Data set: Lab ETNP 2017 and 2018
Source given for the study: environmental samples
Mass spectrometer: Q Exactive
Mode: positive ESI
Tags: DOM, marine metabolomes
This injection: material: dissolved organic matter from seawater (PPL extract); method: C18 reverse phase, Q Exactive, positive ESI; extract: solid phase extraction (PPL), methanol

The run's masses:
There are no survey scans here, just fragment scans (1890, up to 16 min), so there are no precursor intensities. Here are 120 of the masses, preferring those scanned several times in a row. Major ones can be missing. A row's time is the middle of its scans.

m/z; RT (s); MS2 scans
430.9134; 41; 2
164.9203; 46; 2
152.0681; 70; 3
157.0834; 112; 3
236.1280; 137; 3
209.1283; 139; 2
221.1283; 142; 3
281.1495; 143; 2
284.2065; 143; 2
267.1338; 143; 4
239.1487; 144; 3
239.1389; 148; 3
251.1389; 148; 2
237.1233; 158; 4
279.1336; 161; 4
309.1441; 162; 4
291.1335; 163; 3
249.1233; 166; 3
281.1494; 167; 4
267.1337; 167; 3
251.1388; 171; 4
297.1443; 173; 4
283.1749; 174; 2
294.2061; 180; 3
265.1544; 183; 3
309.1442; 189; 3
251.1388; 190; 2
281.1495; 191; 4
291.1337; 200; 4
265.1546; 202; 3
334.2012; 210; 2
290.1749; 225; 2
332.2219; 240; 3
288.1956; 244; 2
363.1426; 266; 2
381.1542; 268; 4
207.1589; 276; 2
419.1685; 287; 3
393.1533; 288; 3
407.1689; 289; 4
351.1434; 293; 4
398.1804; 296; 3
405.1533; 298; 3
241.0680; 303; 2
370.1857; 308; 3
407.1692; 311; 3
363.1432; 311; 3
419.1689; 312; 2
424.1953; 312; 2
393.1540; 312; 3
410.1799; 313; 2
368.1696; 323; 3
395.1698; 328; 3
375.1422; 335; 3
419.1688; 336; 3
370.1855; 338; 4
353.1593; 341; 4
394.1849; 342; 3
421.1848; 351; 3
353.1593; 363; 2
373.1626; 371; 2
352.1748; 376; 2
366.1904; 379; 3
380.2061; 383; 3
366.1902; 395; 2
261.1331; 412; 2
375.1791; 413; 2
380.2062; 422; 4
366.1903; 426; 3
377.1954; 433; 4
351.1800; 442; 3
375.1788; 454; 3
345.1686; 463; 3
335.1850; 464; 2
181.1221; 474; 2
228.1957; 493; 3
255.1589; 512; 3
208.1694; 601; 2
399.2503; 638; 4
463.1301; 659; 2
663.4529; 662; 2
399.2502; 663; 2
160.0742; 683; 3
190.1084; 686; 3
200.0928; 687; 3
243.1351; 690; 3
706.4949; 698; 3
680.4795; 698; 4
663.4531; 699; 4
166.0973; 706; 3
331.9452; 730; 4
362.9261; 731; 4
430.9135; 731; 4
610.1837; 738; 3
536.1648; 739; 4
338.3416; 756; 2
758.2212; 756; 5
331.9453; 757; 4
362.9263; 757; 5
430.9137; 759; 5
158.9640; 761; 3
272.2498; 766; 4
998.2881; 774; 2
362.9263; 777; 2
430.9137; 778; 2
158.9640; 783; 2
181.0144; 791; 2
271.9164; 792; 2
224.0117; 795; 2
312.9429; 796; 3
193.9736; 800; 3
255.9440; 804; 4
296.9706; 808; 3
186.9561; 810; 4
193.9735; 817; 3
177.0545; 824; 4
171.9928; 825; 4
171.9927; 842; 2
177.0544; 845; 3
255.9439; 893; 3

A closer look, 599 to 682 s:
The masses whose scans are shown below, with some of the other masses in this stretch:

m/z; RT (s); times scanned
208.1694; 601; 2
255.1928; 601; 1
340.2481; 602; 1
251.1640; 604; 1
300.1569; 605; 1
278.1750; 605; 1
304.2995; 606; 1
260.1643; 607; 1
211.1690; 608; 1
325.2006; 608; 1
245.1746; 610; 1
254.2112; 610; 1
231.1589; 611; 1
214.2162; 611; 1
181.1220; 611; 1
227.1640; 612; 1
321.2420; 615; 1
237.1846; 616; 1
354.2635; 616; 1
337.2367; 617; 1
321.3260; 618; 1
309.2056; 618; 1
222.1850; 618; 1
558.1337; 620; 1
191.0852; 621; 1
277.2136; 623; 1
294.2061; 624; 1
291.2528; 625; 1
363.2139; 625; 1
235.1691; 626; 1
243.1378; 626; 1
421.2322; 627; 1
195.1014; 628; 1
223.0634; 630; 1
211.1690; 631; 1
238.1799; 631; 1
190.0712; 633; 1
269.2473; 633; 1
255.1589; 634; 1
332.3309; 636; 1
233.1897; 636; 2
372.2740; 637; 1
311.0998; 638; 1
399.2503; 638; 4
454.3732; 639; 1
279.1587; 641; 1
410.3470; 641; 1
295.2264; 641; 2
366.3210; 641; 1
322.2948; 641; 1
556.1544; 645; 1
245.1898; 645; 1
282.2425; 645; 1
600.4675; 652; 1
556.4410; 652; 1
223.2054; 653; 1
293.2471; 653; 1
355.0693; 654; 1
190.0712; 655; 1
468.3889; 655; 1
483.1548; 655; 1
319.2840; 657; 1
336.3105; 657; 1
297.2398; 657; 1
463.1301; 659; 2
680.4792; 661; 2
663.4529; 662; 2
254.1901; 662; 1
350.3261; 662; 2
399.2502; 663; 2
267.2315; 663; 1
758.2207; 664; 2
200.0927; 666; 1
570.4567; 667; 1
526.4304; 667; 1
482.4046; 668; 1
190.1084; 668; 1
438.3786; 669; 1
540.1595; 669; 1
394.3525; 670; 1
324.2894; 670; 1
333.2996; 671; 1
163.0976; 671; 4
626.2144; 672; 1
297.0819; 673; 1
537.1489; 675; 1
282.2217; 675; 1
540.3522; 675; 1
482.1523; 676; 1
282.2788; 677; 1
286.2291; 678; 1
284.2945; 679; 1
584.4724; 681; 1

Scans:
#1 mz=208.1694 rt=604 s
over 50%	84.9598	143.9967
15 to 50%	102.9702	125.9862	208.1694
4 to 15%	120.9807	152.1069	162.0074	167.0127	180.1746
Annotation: Composition C13H22NO+; not identified further. Another ion of the same compound would help confirm this. Much of the strong signal is not assigned to this ion.

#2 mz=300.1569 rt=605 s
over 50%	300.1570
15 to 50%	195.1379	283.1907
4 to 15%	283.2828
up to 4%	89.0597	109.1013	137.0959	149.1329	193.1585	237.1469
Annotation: Composition C16H23NNaO3+; not identified further. Another ion of the same compound would help confirm this.

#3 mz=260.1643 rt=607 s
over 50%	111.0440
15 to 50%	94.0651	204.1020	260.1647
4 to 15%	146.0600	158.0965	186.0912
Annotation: Peaks explained: 204.1020 C12H14NO2+, 146.0600 C9H8NO+, 111.0440 C6H7O2+, 94.0651 C6H8N+. Composition C16H22NO2+; not identified further. Likely class: Benzene and substituted derivatives.

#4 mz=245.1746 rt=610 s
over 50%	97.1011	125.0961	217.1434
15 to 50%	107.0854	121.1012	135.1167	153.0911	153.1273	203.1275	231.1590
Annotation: [M+H]+ of C13H24O4. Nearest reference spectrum Diethyl azelate, CCOC(=O)CCCCCCCC(=O)OCC; the fit is partial, so an isomer is as likely. Compound class: Fatty Acyls.

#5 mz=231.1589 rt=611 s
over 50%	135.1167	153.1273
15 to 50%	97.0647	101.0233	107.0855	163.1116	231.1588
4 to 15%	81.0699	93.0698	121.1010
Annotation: Assigned product ions: 153.1273 C10H17O+, 135.1167 C10H15+, 101.0233 C4H5O3+. Composition C12H23O4+; not identified further.

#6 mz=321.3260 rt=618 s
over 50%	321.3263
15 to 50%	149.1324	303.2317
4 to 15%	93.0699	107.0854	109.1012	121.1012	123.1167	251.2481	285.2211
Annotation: Assigned ions: 149.1324 C11H17+, 123.1167 C9H15+. Tentative composition C21H41N2+.

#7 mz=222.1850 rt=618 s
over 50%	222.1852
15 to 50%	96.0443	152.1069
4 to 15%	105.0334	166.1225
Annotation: Fragments: 152.1069 C9H14NO+, 96.0443 C5H6NO+. C14H24NO+; most likely C14H23NO as [M+H]+. No structure assigned.

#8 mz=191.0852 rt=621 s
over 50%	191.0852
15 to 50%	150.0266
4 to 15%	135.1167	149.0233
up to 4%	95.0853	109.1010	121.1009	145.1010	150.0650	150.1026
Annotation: Fragments with one fitting formula: 95.0853 C7H11+.

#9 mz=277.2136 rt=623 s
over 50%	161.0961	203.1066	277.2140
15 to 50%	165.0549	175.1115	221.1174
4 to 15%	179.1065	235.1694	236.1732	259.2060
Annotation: Composition C16H30NaO2+; not identified further. Another ion of the same compound would help confirm this. Much of the strong signal is not assigned to this ion.

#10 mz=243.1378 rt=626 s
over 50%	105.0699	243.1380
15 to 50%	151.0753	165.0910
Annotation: Peaks explained: 165.0910 C10H13O2+, 151.0753 C9H11O2+, 105.0699 C8H9+. Composition C16H19O2+; not identified further. Likely class: Stilbenes.

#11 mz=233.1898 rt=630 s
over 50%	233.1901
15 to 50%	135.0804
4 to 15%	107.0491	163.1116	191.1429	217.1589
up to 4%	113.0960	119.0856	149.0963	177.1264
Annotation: Fragments: 163.1116 C11H15O+, 135.0804 C9H11O+. Composition C16H25O+; not identified further.

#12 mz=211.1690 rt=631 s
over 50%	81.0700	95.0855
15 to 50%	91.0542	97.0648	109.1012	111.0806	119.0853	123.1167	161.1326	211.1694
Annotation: Fragments: 109.1012 C8H13+, 95.0855 C7H11+, 81.0700 C6H9+. C13H23O2+; most likely C13H22O2 as [M+H]+. No structure assigned.

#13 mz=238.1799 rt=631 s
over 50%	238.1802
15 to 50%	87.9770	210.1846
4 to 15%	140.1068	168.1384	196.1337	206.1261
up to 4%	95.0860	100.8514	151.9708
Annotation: Fragment formulas: 210.1846 C13H24NO+, 168.1384 C10H18NO+, 140.1068 C8H14NO+. Composition C14H24NO2+; not identified further.

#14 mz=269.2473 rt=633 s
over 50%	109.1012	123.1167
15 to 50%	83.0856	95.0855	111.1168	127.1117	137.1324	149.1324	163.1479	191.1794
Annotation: Fragments: 123.1167 C9H15+, 109.1012 C8H13+. C17H33O2+; most likely C17H32O2 as [M+H]+. No structure assigned.

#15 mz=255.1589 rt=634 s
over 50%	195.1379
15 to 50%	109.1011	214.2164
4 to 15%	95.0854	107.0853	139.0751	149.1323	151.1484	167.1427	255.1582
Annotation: Peaks explained: 195.1379 C12H19O2+, 109.1011 C8H13+, 95.0854 C7H11+. C14H23O4+; most likely C14H22O4 as [M+H]+. No structure assigned.

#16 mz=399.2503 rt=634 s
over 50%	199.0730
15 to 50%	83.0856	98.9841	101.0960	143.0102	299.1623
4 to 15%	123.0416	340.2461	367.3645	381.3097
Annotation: C18H39O7P, [M+H]+: Tri(butoxyethyl)phosphate or an isomer (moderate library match). CCCCOCCOP(=O)(OCCOCCCC)OCCOCCCC. Belongs to Organic acids and derivatives / Organic phosphoric acids and derivatives.

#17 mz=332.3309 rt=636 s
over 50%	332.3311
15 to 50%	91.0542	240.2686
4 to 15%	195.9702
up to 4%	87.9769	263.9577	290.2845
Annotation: Fragments: 290.2845 C20H36N+, 240.2686 C16H34N+, 91.0542 C7H7+. Benzyl-dimethyl-tetradecylammonium, CCCCCCCCCCCCCC[N+](C)(C)Cc1ccccc1 or a close isomer (C23H42N, [M]+). Likely class: Benzene and substituted derivatives.

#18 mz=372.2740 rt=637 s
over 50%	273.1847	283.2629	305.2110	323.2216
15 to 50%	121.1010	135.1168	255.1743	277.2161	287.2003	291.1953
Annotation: Fragments: 323.2216 C19H31O4+, 305.2110 C19H29O3+, 283.2629 C18H35O2+, 273.1847 C18H25O2+. C20H38NO5+; most likely C20H34O5 as [M+NH4]+. No structure assigned.

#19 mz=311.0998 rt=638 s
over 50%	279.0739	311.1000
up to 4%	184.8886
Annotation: C15H14F3N2O2+; most likely C15H13F3N2O2 as [M+H]+. No structure assigned.
Chance of each structure for C15H13F3N2O2 [M+H]+:
  COC(=O)c1cccnc1Nc1cccc(C(F)(F)F)c1C: 34%
  none of these: 66%

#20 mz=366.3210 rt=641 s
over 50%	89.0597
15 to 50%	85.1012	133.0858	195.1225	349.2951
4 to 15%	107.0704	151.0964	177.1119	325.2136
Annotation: Fragment formulas: 349.2951 C19H41O5+, 195.1225 C8H19O5+, 151.0964 C6H15O4+, 85.1012 C6H13+. C19H44NO5+; most likely C19H40O5 as [M+NH4]+. No structure assigned. Likely class: Organooxygen compounds.
Chance of each structure for C19H40O5 [M+NH4]+:
  2-[2-[2-(2-undecoxyethoxy)ethoxy]ethoxy]ethanol, CCCCCCCCCCCOCCOCCOCCOCCO: 49%
  none of these: 51%

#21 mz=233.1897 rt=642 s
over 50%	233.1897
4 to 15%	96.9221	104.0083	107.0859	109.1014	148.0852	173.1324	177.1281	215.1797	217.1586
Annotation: Fragments: 215.1797 C16H23+, 177.1281 C12H17O+. Composition C16H25O+; not identified further.
Chance of each structure for C16H24O [M+H]+:
  10-ethyl-4-methyl-7-prop-1-en-2-ylspiro[4.5]dec-1-en-3-one, C=C(C)C1CCC(CC)C2(C=CC(=O)C2C)C1: 5%
  C=C(C)C1CCC(=O)C(C)=C2CCC(C)C2C1: 4%
  CC1(C)C2=C(C=O)CCC(C)(C)C23CCC1C3: 4%
  C=CC1=C2CC(C(=C)C)CCC2(C)CC(O)C1: 4%
  none of these: 83%

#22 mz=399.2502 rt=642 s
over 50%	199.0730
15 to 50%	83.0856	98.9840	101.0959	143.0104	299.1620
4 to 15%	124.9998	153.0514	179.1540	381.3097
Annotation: Fragments: 299.1620 C12H28O6P+, 199.0730 C6H16O5P+, 143.0104 C2H8O5P+, 101.0959 C6H13O+, 98.9840 H4O4P+, 83.0856 C6H11+. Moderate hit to Tri(butoxyethyl)phosphate, CCCCOCCOP(=O)(OCCOCCCC)OCCOCCCC; C18H39O7P as [M+H]+. The formula is firmer than the structure. Belongs to Organic phosphoric acids and derivatives.

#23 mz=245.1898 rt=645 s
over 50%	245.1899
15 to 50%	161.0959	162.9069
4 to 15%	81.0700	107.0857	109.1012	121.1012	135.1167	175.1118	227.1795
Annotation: Peaks explained: 227.1795 C17H23+, 161.0959 C11H13O+, 109.1012 C8H13+. Composition C17H25O+; not identified further.

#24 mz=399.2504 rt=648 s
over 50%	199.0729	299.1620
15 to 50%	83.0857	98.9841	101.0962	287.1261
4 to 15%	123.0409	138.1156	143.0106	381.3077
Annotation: Formula C18H39O7P, ion [M+H]+. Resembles Tri(butoxyethyl)phosphate (CCCCOCCOP(=O)(OCCOCCCC)OCCOCCCC) but not peak for peak; possibly an isomer. Class: Organic acids and derivatives / Organic phosphoric acids and derivatives.

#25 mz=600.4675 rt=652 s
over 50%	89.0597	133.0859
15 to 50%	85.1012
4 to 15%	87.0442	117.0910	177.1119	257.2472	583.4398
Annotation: C30H66NO10+; most likely C30H62O10 as [M+NH4]+. No structure assigned. Likely class: Organooxygen compounds.
Chance of each structure for C30H62O10 [M+NH4]+:
  CCCCCCCCCCOCC(C)OCC(C)OCCOCCOCCOCCOCCOCCOCCO: 51%
  Polidocanol, CCCCCCCCCCCCOCCOCCOCCOCCOCCOCCOCCOCCOCCO: 3%
  none of these: 46%

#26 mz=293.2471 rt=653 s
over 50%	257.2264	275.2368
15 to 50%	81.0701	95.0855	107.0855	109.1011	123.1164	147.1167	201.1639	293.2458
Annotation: C19H33O2+; most likely C19H32O2 as [M+H]+. No structure assigned.

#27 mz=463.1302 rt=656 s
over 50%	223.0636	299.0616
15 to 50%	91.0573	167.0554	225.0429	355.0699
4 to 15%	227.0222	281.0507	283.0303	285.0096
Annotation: Reads as siloxane background ion.

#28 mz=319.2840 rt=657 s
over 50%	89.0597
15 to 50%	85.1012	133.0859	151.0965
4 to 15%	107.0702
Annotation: Assigned product ions: 151.0965 C6H15O4+, 107.0702 C4H11O3+, 85.1012 C6H13+. C18H38O4, [M+H]+: Triethylene Glycol Monododecyl Ether or an isomer (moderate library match). CCCCCCCCCCCCOCCOCCOCCO The spectrum does not place double bonds or branches.

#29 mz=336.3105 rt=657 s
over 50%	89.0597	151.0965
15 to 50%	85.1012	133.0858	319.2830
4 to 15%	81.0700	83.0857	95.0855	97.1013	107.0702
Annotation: Appears at about the same time as scan 28, and the two masses fit one molecule, C18H38O4, as [M+H]+ there and [M+NH4]+ here. Assigned ions: 151.0965 C6H15O4+, 107.0702 C4H11O3+, 97.1013 C7H13+, 95.0855 C7H11+, 85.1012 C6H13+, 81.0700 C6H9+. Likely Triethylene Glycol Monododecyl Ether, CCCCCCCCCCCCOCCOCCOCCO or a close isomer (C18H38O4, [M+NH4]+). Likely class: Organooxygen compounds.

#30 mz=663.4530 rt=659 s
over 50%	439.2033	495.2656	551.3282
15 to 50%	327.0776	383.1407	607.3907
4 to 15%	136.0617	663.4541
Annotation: Assigned product ions: 551.3282 C34H48O4P+, 495.2656 C30H40O4P+, 439.2033 C26H32O4P+, 383.1407 C22H24O4P+. [M+H]+, C42H63O4P, CC(C)(C)c1ccc(OP(=O)(Oc2ccc(C(C)(C)C)cc2C(C)(C)C)Oc2ccc(C(C)(C)C)cc2C(C)(C)C)c(C(C)(C)C)c1, Tris(2,4-di-tert-butylphenyl)phosphate [level 2] No standard was run, so an isomer is possible. Compound class: Organic phosphoric acids and derivatives.

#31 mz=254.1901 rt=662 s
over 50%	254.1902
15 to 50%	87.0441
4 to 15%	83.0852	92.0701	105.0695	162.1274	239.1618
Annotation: Assigned product ions: 162.1274 C11H16N+, 105.0695 C8H9+, 83.0852 C6H11+. Tentative composition C18H24N+.

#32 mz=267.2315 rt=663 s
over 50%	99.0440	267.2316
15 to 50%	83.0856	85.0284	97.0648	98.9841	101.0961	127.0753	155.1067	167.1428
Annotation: Assigned product ions: 167.1428 C11H19O+, 99.0440 C5H7O2+. Composition C17H31O2+; not identified further.

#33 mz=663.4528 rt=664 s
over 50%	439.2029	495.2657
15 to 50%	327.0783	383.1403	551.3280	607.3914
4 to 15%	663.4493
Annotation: Neutral formula C42H63O4P ([M+H]+); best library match Tris(2,4-di-tert-butylphenyl)phosphate, SMILES CC(C)(C)c1ccc(OP(=O)(Oc2ccc(C(C)(C)C)cc2C(C)(C)C)Oc2ccc(C(C)(C)C)cc2C(C)(C)C)c(C(C)(C)C)c1. A positional isomer or stereoisomer could give the same spectrum. Belongs to Organic phosphoric acids and derivatives.

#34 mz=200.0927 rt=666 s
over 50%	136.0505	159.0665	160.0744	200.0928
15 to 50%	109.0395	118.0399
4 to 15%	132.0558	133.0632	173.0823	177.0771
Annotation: Composition C10H10N5+; not identified further.

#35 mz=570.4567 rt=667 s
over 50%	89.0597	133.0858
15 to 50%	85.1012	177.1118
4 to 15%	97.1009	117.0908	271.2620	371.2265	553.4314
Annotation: Fragments: 133.0858 C6H13O3+, 89.0597 C4H9O2+, 85.1012 C6H13+. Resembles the [M+NH4]+ spectrum of Polidocanol (CCCCCCCCCCCCOCCOCCOCCOCCOCCOCCOCCOCCOCCO, m/z 600.4681); the precursor differs by -CH2O. Formula C29H60O9, [M+NH4]+. The formula is firmer than the structure.

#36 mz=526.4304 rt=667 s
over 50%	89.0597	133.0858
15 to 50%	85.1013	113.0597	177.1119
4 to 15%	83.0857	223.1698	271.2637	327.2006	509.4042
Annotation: Fragment formulas: 509.4042 C27H57O8+, 327.2006 C14H31O8+, 271.2637 C17H35O2+, 223.1698 C14H23O2+, 113.0597 C6H9O2+, 85.1013 C6H13+. C27H60NO8+; most likely C27H56O8 as [M+NH4]+. No structure assigned. Likely class: Organooxygen compounds.
Chance of each structure for C27H56O8 [M+NH4]+:
  CCCCCCCCCCCCCOCCOCCOCCOCCOCCOCCOCCO: 19%
  CCCCCCCCCCCC(C)OCCOCCOCCOCCOCCOCCOCCO (in silico): 10%
  none of these: 71%

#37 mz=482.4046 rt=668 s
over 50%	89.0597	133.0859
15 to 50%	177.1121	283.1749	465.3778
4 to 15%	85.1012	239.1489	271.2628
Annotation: Fragments: 465.3778 C25H53O7+, 283.1749 C12H27O7+, 239.1489 C10H23O6+, 85.1012 C6H13+. C25H56NO7+; most likely C25H52O7 as [M+NH4]+. No structure assigned. Likely class: Organooxygen compounds.

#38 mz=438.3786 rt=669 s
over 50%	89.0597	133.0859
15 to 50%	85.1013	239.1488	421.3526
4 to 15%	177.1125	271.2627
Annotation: Assigned ions: 421.3526 C23H49O6+, 239.1488 C10H23O6+, 85.1013 C6H13+. C23H52NO6+; most likely C23H48O6 as [M+NH4]+. No structure assigned. Likely class: Organooxygen compounds.

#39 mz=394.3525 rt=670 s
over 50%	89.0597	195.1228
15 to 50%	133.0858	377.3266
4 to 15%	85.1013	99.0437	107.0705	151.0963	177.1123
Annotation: Assigned ions: 377.3266 C21H45O5+, 195.1228 C8H19O5+, 151.0963 C6H15O4+, 107.0705 C4H11O3+, 99.0437 C5H7O2+, 85.1013 C6H13+. C21H48NO5+; most likely C21H44O5 as [M+NH4]+. No structure assigned. Likely class: Organooxygen compounds.
Chance of each structure for C21H44O5 [M+NH4]+:
  2-[2-[2-(2-tridecoxyethoxy)ethoxy]ethoxy]ethanol, CCCCCCCCCCCCCOCCOCCOCCOCCO: 13%
  2-[2-[2-(2-tridecan-7-yloxyethoxy)ethoxy]ethoxy]ethanol, CCCCCCC(CCCCCC)OCCOCCOCCOCCO: 6%
  CCCCCCCCCCCC(C)OCCOCCOCCOCCO (in silico): 4%
  none of these: 77%

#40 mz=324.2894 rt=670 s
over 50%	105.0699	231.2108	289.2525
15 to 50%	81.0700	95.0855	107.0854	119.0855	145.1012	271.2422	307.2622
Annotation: Fragments: 289.2525 C20H33O+, 105.0699 C8H9+. Composition C20H38NO2+; not identified further.

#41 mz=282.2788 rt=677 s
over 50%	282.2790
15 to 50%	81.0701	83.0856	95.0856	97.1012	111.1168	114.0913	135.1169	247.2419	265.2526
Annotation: The precursor loses H3N (ammonia) to 265.2526. Tentative: FA 18:1 amide (C18H35NO, [M+H]+). Belongs to fatty acid amide.

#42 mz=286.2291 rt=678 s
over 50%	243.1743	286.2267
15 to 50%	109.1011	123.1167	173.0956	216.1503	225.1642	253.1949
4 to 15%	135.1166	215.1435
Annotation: Fragments with one fitting formula: 135.1166 C10H15+, 123.1167 C9H15+, 109.1011 C8H13+.

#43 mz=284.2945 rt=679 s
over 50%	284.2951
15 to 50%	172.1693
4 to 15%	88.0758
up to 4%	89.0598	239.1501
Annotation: Assigned product ions: 172.1693 C10H22NO+, 88.0758 C4H10NO+. C18H38NO+; most likely C18H37NO as [M+H]+. No structure assigned. Likely class: Fatty Acyls.

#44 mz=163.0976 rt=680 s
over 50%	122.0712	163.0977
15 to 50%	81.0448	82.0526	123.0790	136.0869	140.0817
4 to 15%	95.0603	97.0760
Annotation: Composition C8H11N4+; not identified further.

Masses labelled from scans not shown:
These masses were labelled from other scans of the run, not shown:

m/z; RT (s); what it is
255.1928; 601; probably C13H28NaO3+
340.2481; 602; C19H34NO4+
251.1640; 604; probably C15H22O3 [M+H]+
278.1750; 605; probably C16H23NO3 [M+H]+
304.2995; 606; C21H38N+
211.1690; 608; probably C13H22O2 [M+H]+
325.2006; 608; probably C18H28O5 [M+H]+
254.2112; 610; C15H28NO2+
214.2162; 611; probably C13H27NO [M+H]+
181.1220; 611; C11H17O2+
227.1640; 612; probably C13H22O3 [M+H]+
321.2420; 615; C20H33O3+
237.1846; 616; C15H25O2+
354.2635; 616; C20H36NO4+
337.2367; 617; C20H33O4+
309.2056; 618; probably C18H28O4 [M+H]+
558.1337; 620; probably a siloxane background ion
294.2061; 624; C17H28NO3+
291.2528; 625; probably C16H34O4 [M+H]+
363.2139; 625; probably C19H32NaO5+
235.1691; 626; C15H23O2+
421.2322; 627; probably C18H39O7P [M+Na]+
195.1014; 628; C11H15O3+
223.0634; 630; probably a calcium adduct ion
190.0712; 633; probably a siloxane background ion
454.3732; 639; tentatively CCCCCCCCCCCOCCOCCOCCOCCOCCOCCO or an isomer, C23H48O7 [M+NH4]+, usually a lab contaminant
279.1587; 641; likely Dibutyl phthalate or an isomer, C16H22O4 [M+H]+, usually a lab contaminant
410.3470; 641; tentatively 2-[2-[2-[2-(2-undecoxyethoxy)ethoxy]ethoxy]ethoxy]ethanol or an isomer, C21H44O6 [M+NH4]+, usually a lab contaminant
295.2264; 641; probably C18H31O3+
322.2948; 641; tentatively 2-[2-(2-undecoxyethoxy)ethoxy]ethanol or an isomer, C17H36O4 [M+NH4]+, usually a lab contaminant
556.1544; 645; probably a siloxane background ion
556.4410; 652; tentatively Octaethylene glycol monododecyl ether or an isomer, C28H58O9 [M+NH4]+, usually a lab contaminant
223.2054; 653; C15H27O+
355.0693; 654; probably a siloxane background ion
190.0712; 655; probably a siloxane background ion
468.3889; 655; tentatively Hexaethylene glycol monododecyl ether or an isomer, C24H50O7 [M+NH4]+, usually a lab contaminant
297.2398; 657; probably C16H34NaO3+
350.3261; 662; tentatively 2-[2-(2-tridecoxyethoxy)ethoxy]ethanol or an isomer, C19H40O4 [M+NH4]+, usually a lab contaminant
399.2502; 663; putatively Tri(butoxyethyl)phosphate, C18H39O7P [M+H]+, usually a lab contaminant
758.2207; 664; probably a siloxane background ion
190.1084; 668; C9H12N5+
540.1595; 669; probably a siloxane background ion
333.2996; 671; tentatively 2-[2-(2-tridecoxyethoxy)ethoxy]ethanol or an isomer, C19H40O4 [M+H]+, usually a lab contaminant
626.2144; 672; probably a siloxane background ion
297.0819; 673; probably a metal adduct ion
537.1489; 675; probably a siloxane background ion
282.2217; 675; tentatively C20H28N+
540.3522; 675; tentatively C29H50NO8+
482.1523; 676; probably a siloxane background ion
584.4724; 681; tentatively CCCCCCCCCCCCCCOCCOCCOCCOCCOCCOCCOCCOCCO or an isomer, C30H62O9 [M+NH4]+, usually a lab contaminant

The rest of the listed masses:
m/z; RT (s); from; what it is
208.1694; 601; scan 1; probably C13H22NO+ (the spectrum may be mixed)
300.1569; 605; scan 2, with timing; probably [M+Na]+ of the molecule that gives 278.1750 (C16H23NO3)
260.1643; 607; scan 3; C16H22NO2+
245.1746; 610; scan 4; tentatively Diethyl azelate or an isomer, C13H24O4 [M+H]+, usually a lab contaminant
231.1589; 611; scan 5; C12H23O4+
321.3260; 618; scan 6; tentatively C21H41N2+
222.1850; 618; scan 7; probably C14H23NO [M+H]+
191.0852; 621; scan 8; unknown
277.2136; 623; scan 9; probably C16H30NaO2+ (the spectrum may be mixed)
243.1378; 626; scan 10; C16H19O2+
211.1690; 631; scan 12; probably C13H22O2 [M+H]+
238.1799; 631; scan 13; C14H24NO2+
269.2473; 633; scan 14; probably C17H32O2 [M+H]+
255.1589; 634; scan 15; probably C14H22O4 [M+H]+
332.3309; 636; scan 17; Benzyl-dimethyl-tetradecylammonium or an isomer, C23H42N [M]+, usually a lab contaminant
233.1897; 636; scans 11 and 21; C16H25O+
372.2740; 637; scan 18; probably C20H34O5 [M+NH4]+
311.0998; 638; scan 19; probably C15H13F3N2O2 [M+H]+
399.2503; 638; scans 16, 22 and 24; tentatively Tri(butoxyethyl)phosphate or an isomer, C18H39O7P [M+H]+, usually a lab contaminant
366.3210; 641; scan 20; probably C19H40O5 [M+NH4]+
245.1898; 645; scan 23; C17H25O+
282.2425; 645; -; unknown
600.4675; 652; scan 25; probably C30H62O10 [M+NH4]+
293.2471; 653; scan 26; probably C19H32O2 [M+H]+
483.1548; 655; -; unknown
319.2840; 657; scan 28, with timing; probably [M+H]+ of the molecule that gives 336.3105 (likely Triethylene Glycol Monododecyl Ether or an isomer), usually a lab contaminant
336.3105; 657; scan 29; likely Triethylene Glycol Monododecyl Ether or an isomer, C18H38O4 [M+NH4]+, usually a lab contaminant
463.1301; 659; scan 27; probably a siloxane background ion
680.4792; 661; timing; probably [M+NH4]+ of the molecule that gives 663.4529 (putatively Tris(2,4-di-tert-butylphenyl)phosphate), usually a lab contaminant
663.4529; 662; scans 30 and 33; putatively Tris(2,4-di-tert-butylphenyl)phosphate, C42H63O4P [M+H]+, usually a lab contaminant
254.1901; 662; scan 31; tentatively C18H24N+
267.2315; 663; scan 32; C17H31O2+
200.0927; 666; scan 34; C10H10N5+
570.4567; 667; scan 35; probably C29H60O9 [M+NH4]+, in a PEG-type series, so probably a contaminant
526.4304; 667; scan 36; probably C27H56O8 [M+NH4]+, in a PEG-type series, so probably a contaminant
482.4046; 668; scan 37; probably C25H52O7 [M+NH4]+, in a PEG-type series, so probably a contaminant
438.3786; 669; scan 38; probably C23H48O6 [M+NH4]+, in a PEG-type series, so probably a contaminant
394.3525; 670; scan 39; probably C21H44O5 [M+NH4]+, in a PEG-type series, so probably a contaminant
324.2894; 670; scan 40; C20H38NO2+
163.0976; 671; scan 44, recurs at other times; C8H11N4+ (perhaps background, or a peak's tail)
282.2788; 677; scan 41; tentatively FA 18:1 amide or an isomer, C18H35NO [M+H]+, usually a lab contaminant
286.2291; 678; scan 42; unknown
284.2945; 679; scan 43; probably C18H37NO [M+H]+

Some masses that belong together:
- At 605 s, 2 masses probably come from one molecule, C16H23NO3: 278.1750 [M+H]+ and 300.1569 [M+Na]+.
- At 657 s, 2 masses probably come from one molecule, likely Triethylene Glycol Monododecyl Ether or an isomer (C18H38O4), usually a lab contaminant: 336.3105 [M+NH4]+ and 319.2840 [M+H]+.
- At 662 s, 2 masses probably come from one molecule, putatively Tris(2,4-di-tert-butylphenyl)phosphate (C42H63O4P), usually a lab contaminant: 663.4529 [M+H]+ and 680.4792 [M+NH4]+.